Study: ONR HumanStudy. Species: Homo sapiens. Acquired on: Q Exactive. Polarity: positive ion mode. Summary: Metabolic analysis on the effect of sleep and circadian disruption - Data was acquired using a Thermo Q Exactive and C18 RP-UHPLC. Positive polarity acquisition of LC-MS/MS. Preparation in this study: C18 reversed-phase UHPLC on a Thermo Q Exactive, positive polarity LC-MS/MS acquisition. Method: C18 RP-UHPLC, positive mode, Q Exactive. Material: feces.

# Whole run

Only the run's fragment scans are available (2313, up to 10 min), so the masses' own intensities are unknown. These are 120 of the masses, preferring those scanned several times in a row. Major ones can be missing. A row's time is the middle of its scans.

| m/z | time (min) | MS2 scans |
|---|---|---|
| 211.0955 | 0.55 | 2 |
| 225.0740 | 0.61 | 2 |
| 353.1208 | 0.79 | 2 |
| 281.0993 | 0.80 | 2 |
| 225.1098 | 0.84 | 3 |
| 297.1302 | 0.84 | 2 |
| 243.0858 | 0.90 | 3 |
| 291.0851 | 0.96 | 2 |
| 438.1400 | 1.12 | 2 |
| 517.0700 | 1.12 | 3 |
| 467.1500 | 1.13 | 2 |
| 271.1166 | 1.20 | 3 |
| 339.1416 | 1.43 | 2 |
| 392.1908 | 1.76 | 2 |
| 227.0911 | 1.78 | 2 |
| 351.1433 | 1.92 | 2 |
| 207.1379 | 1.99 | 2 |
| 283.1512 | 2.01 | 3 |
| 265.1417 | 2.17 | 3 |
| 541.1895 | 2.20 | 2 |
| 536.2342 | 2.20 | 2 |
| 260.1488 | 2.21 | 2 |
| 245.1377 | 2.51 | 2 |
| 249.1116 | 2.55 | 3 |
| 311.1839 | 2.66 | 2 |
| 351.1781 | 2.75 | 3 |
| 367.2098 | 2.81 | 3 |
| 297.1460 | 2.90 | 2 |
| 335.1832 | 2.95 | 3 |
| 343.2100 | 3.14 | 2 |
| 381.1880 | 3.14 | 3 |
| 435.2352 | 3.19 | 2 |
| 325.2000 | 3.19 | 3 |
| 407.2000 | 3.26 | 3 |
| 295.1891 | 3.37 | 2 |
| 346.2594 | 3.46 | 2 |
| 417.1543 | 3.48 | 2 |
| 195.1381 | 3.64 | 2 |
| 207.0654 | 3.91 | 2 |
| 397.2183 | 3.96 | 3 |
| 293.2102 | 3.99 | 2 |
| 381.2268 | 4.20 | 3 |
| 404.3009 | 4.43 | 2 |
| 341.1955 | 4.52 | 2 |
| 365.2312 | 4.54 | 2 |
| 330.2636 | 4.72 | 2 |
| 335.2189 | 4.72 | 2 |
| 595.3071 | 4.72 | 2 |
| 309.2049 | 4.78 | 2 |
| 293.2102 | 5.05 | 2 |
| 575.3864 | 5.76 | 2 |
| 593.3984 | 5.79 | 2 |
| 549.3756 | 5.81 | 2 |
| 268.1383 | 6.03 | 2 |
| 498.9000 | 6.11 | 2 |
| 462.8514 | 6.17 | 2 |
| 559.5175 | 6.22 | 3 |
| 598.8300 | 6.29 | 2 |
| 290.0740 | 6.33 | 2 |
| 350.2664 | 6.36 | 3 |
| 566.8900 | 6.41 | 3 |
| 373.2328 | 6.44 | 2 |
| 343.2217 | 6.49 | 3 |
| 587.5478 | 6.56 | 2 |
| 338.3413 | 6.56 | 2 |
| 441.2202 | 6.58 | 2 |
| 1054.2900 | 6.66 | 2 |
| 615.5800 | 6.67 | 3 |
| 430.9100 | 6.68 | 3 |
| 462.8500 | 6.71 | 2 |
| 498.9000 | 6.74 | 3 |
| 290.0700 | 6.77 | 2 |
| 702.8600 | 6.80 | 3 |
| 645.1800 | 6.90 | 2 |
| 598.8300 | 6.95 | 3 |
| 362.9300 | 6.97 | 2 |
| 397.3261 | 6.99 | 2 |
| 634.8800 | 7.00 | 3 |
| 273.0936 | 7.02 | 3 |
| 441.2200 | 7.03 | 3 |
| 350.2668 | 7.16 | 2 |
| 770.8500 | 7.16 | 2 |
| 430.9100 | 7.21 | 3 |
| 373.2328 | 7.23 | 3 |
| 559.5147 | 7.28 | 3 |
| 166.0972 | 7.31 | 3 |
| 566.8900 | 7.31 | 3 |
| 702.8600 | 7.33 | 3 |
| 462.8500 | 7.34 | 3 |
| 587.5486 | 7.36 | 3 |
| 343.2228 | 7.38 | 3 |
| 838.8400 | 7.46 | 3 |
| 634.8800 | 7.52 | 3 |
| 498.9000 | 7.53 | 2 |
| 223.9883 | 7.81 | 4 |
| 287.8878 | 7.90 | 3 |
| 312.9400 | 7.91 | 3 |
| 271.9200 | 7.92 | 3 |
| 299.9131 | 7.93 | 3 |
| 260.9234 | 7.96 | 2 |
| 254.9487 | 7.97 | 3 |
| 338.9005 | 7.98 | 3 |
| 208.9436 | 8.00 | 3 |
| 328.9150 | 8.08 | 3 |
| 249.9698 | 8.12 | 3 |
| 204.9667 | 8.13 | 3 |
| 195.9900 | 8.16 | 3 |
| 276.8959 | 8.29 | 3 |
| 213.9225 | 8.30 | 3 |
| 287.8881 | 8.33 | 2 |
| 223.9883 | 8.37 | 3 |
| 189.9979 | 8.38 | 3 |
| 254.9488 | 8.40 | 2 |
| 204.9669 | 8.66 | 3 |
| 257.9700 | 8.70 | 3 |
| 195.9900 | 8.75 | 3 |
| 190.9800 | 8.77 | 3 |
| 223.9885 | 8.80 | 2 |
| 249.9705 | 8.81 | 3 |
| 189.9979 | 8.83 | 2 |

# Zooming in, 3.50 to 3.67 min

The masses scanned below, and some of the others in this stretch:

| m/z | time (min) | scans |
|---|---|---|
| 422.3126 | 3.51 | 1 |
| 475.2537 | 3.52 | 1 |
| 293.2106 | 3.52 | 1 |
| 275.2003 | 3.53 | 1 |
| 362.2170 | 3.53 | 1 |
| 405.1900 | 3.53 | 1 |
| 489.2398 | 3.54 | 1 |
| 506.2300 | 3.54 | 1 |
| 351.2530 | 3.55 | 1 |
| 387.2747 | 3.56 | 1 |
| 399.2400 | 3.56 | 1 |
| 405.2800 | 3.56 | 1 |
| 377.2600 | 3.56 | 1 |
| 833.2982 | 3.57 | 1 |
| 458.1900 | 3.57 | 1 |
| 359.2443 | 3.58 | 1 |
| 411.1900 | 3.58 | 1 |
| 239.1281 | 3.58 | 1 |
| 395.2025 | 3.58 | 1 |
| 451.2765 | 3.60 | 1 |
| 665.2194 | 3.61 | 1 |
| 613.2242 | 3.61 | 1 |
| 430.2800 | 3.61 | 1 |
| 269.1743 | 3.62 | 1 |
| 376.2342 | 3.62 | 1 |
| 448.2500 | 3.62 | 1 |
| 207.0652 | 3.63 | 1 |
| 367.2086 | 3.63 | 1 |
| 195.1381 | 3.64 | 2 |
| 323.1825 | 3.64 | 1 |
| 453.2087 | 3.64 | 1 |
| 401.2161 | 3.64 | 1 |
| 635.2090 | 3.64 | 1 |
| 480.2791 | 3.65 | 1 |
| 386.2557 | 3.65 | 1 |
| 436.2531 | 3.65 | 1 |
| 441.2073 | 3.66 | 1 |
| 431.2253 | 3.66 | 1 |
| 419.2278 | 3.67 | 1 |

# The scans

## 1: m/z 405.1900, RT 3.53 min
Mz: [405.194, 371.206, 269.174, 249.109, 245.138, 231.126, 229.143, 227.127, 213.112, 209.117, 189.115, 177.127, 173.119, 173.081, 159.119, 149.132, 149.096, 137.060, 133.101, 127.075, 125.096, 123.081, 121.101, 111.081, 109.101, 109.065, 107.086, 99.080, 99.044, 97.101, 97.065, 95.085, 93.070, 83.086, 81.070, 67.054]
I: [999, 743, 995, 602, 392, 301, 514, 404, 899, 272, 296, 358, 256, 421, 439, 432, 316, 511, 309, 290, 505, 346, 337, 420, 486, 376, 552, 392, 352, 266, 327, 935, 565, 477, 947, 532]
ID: Assigned product ions: 269.174 C15H25O4+, 213.112 C11H17O4+, 107.086 C8H11+, 95.085 C7H11+, 93.070 C7H9+, 81.070 C6H9+. Tentative composition C22H29O7+. Estimated probability 0.59.

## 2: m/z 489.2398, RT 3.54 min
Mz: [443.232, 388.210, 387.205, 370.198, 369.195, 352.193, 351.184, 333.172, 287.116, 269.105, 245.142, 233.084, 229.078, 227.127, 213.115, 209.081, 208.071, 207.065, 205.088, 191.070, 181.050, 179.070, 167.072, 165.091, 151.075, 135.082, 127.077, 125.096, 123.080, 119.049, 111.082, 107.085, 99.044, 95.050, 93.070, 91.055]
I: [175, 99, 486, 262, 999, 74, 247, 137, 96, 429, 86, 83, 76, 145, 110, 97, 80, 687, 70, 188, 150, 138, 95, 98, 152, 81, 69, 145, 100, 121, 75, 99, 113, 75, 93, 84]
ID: Neutral losses: CH2O2 to 443.232. By mass alone: 111.082 C7H11O+, 107.085 C8H11+, 95.050 C6H7O+, 93.070 C7H9+, 91.055 C7H7+. Formula candidates: C29H33N2O5+, score 0.28. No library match.

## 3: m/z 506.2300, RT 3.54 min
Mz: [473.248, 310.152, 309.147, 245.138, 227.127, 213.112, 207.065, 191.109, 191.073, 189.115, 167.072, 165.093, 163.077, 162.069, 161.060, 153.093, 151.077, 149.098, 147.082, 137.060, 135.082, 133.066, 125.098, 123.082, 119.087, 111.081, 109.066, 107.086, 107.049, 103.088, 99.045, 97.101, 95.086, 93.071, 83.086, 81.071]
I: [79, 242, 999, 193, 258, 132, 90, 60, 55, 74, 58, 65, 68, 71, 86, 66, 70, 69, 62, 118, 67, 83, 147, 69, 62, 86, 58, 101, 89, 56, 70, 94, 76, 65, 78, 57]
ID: By mass alone: 107.086 C8H11+, 99.045 C5H7O2+, 97.101 C7H13+, 95.086 C7H11+, 83.086 C6H11+. Formula candidates: C26H37NO7P+, score 0.12. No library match.

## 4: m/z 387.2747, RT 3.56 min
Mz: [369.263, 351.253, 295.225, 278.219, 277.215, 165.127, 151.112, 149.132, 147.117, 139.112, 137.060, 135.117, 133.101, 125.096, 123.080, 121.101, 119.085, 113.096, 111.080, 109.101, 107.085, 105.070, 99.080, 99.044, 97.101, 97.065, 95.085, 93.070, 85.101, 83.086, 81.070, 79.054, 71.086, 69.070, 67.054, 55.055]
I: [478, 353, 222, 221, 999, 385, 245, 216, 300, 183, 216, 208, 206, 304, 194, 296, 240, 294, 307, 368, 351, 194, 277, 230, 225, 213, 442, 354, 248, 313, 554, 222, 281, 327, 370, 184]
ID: Neutral losses: H2O to 369.263, 2 H2O to 351.253. Assigned ions: 369.263 C21H37O5+, 277.215 C18H29O2+, 81.070 C6H9+. Likely formula C21H38O6 ([M+H]+, ion C21H39O6+). Estimated probability 0.77.

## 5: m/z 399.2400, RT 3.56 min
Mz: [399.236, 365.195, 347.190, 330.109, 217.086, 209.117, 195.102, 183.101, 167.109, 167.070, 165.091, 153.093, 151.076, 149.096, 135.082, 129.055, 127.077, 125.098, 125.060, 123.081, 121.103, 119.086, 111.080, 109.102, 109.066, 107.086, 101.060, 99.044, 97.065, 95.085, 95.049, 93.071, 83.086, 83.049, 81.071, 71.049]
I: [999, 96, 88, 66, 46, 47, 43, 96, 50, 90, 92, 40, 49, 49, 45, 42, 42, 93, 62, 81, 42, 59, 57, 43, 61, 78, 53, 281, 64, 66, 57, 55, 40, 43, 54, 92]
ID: Tentative composition C21H35O7+. A better scan would help confirm this. Estimated probability 0.69.

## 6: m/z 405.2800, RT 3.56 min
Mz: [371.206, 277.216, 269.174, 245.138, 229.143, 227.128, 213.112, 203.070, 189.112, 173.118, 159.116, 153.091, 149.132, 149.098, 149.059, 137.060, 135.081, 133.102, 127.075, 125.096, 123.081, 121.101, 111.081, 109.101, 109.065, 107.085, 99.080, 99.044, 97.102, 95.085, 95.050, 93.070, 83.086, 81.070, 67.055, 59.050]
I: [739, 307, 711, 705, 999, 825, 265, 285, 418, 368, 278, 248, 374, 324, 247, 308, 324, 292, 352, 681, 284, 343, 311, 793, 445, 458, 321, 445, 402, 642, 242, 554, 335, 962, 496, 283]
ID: By mass alone: 109.101 C8H13+, 95.085 C7H11+, 93.070 C7H9+, 81.070 C6H9+, 67.055 C5H7+. No formula scored well. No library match.

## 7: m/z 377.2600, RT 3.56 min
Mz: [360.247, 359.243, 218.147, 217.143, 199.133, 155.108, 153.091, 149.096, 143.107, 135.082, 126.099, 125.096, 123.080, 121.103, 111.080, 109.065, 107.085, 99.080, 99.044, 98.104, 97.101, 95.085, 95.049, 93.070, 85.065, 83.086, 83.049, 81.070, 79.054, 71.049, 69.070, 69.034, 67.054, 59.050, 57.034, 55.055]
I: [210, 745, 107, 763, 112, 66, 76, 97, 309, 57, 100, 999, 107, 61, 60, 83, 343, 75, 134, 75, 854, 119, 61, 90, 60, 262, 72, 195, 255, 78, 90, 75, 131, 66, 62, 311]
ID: By mass alone: 107.085 C8H11+, 97.101 C7H13+, 83.086 C6H11+, 79.054 C6H7+, 55.055 C4H7+. No formula scored well. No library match.

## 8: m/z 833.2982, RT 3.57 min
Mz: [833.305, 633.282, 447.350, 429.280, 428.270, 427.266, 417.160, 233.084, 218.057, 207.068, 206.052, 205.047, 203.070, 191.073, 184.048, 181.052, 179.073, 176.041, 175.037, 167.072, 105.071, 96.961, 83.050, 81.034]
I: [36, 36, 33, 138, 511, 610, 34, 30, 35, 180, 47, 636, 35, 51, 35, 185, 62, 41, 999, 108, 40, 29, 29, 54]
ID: Likely formula C42H50O16 ([M+Na]+, ion C42H50NaO16+). This ion alone may not settle the call. Estimated probability 0.81.

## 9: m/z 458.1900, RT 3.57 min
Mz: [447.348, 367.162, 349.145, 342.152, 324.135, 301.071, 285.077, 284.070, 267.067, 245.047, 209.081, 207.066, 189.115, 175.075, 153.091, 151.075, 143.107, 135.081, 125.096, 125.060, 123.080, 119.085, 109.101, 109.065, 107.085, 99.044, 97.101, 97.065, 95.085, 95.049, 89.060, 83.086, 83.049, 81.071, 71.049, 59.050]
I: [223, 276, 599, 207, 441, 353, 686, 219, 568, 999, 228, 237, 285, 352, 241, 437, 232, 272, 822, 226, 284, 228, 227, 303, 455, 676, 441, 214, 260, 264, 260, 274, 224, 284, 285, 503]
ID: By mass alone: 107.085 C8H11+, 97.101 C7H13+, 83.086 C6H11+, 81.071 C6H9+, 59.050 C3H7O+. No formula scored well. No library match.

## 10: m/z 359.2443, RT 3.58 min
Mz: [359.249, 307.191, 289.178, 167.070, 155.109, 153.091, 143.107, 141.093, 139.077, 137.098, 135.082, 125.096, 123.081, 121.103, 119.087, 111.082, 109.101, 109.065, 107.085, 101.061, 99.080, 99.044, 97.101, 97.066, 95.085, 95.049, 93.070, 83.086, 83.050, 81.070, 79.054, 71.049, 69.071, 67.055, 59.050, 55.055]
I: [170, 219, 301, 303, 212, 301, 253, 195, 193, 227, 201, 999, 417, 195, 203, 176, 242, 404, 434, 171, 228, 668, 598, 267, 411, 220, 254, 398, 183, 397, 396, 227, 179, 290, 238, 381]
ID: By mass alone: 107.085 C8H11+, 97.101 C7H13+, 95.085 C7H11+, 83.086 C6H11+, 81.070 C6H9+. Formula candidates: C19H35O6+, score 0.43. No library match. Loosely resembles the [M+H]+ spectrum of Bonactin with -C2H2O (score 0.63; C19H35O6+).

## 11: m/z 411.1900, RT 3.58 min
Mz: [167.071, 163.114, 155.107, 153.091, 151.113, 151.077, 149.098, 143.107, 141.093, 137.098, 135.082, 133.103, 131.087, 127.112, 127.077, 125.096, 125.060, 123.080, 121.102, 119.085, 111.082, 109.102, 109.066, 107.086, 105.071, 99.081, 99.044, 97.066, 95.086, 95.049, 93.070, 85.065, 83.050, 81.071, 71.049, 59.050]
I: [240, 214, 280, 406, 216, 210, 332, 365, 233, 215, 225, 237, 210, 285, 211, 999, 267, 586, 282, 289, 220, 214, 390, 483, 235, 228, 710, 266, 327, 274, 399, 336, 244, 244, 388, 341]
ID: By mass alone: 109.066 C7H9O+, 107.086 C8H11+, 95.086 C7H11+, 93.070 C7H9+, 59.050 C3H7O+. Formula candidates: C23H27N2O5+, score 0.27. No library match.

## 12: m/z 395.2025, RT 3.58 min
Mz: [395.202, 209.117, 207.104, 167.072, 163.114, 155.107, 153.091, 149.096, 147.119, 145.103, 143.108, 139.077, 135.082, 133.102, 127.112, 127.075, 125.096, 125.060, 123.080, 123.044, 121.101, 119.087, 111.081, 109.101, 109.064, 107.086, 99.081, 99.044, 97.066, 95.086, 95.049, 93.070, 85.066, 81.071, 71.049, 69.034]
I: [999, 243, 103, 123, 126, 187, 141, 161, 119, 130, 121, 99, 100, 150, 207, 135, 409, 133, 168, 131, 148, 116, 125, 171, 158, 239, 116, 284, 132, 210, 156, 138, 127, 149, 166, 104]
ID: Tentative composition C19H32NaO7+. This ion alone may not settle the call. Estimated probability 0.67.

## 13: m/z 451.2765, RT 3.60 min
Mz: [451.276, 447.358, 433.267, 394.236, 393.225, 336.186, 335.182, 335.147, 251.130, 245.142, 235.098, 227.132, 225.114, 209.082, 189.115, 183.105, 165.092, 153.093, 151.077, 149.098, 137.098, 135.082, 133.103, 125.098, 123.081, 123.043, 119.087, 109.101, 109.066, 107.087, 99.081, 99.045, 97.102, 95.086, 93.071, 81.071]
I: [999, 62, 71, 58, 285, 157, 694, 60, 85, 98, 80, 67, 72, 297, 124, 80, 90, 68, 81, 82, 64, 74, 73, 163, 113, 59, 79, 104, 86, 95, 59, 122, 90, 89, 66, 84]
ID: Neutral losses: H2O to 433.267. By mass alone: 109.101 C8H13+, 107.087 C8H11+, 99.045 C5H7O2+, 97.102 C7H13+, 95.086 C7H11+. No formula scored well. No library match.

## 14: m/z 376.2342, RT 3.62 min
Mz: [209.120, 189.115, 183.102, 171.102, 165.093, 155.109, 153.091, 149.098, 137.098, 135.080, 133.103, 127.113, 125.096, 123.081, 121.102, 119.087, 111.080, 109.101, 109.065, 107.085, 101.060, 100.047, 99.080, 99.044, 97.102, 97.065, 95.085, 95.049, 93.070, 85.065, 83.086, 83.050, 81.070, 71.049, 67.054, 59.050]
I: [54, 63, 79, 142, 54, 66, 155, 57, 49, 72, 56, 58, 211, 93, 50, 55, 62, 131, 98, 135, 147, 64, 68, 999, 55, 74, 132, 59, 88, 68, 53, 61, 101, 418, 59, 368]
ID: Fragment formulas: 171.102 C9H15O3+, 153.091 C9H13O2+, 101.060 C5H9O2+, 99.044 C5H7O2+, 71.049 C4H7O+, 59.050 C3H7O+. Likely formula C18H30O7 ([M+NH4]+, ion C18H34NO7+). Estimated probability 0.87.

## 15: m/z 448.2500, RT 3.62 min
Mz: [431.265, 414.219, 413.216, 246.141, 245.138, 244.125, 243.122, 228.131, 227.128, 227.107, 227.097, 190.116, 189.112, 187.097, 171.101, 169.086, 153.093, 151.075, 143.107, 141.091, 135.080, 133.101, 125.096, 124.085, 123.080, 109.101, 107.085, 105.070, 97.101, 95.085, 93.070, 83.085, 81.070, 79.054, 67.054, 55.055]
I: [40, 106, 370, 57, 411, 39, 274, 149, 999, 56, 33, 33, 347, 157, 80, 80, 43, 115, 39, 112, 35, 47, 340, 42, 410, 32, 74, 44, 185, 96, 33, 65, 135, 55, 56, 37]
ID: Neutral losses: H2O + NH3 to 413.216. Fragments: 413.216 C21H33O8+, 245.138 C12H21O5+, 243.122 C12H19O5+, 227.128 C12H19O4+, 189.112 C9H17O4+, 97.101 C7H13+. Tentative composition C21H38NO9+.

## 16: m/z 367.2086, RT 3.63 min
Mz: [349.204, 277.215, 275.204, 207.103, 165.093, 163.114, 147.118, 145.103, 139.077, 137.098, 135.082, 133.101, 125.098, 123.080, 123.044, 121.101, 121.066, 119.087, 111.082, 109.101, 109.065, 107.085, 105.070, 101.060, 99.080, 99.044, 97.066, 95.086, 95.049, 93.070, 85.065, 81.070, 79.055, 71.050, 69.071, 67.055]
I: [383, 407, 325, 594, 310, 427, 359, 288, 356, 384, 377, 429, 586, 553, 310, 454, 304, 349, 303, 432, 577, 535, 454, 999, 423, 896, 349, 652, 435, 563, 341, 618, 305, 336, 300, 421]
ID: By mass alone: 107.085 C8H11+, 105.070 C8H9+, 95.086 C7H11+, 93.070 C7H9+, 81.070 C6H9+. Formula candidates: C20H31O6+, score 0.08. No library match.

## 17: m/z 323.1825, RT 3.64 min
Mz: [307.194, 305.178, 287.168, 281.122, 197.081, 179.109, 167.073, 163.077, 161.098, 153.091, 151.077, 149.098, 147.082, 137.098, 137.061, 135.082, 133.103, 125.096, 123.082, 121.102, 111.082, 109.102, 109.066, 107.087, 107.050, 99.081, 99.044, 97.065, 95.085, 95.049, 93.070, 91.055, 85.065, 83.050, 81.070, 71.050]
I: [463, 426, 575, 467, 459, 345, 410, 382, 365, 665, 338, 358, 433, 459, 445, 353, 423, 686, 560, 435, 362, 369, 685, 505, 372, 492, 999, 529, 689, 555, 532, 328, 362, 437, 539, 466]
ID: Tentative composition C18H27O5+. A better scan would help confirm this. Estimated probability 0.64.

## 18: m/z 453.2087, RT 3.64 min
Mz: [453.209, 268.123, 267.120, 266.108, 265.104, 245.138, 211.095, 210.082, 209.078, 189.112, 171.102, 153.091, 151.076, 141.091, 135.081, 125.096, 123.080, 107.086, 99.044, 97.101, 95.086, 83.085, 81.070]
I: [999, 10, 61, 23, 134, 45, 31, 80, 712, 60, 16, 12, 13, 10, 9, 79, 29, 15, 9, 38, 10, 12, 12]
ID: Assigned product ions: 267.120 C12H20NaO5+, 265.104 C12H18NaO5+, 209.078 C9H14NaO4+. Likely formula C21H34O9 ([M+Na]+, ion C21H34NaO9+). Estimated probability 0.89.

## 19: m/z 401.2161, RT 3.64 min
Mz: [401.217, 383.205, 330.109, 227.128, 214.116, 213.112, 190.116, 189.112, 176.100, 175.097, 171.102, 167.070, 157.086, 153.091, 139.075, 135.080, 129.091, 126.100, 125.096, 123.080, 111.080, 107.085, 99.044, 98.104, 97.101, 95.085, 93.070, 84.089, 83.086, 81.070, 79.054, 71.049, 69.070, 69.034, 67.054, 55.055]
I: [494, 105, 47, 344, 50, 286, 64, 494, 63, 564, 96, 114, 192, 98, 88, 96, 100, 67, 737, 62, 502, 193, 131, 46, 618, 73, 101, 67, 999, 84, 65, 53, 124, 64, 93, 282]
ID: Neutral losses: H2O to 383.205. Tentative composition C20H33O8+. Estimated probability 0.70.

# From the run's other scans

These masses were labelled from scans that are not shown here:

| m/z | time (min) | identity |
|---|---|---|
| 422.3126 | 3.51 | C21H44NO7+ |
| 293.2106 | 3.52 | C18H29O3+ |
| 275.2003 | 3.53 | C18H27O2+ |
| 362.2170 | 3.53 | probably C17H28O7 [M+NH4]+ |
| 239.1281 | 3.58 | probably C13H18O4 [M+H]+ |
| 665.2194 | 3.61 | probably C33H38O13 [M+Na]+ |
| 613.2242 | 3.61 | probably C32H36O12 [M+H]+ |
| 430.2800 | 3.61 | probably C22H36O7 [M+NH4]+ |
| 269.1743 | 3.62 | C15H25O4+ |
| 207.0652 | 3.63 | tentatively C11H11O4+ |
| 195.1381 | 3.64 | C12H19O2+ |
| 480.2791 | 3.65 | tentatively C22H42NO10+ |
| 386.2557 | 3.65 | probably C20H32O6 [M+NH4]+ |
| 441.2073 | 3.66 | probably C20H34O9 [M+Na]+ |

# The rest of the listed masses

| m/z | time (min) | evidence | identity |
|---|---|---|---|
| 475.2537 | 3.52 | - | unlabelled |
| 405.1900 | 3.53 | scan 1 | tentatively C22H29O7+ |
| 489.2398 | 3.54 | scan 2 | unlabelled |
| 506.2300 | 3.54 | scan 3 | unlabelled |
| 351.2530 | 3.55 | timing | probably [M+H-2H2O]+ of the molecule that gives 387.2747 (C21H38O6) |
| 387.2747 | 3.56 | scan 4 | probably C21H38O6 [M+H]+ |
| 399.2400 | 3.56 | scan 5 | tentatively C21H35O7+ |
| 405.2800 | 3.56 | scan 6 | unlabelled |
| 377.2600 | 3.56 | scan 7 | unlabelled |
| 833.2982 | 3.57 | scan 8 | probably C42H50O16 [M+Na]+ |
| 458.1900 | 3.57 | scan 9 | unlabelled |
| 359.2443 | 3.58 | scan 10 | unlabelled |
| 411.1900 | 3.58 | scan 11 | unlabelled |
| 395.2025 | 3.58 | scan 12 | tentatively C19H32NaO7+ |
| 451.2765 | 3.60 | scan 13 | unlabelled |
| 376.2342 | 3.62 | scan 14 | probably C18H30O7 [M+NH4]+ |
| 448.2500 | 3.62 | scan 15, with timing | probably [M+NH4]+ of the molecule that gives 453.2087 (C21H34O9) |
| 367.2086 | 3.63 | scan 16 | unlabelled |
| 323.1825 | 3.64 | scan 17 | tentatively C18H27O5+ |
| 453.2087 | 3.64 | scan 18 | probably C21H34O9 [M+Na]+ |
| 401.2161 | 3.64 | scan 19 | tentatively C20H33O8+ |
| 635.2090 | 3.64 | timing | probably [M+Na]+ of the molecule that gives 613.2242 (C32H36O12) |
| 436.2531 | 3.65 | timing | probably [M+NH4]+ of the molecule that gives 441.2073 (C20H34O9) |
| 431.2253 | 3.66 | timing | probably [M+H]+ of the molecule that gives 453.2087 (C21H34O9) |
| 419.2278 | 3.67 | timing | probably [M+H]+ of the molecule that gives 441.2073 (C20H34O9) |

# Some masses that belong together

- At 3.56 min, 2 masses probably come from one molecule, C21H38O6: 387.2747 [M+H]+ and 351.2530 [M+H-2H2O]+.
- At 3.61 min, 2 masses probably come from one molecule, C32H36O12: 613.2242 [M+H]+ and 635.2090 [M+Na]+.
- At 3.64 min, 3 masses probably come from one molecule, C21H34O9: 453.2087 [M+Na]+, 431.2253 [M+H]+ and 448.2500 [M+NH4]+.
- At 3.66 min, 3 masses probably come from one molecule, C20H34O9: 441.2073 [M+Na]+, 419.2278 [M+H]+ and 436.2531 [M+NH4]+.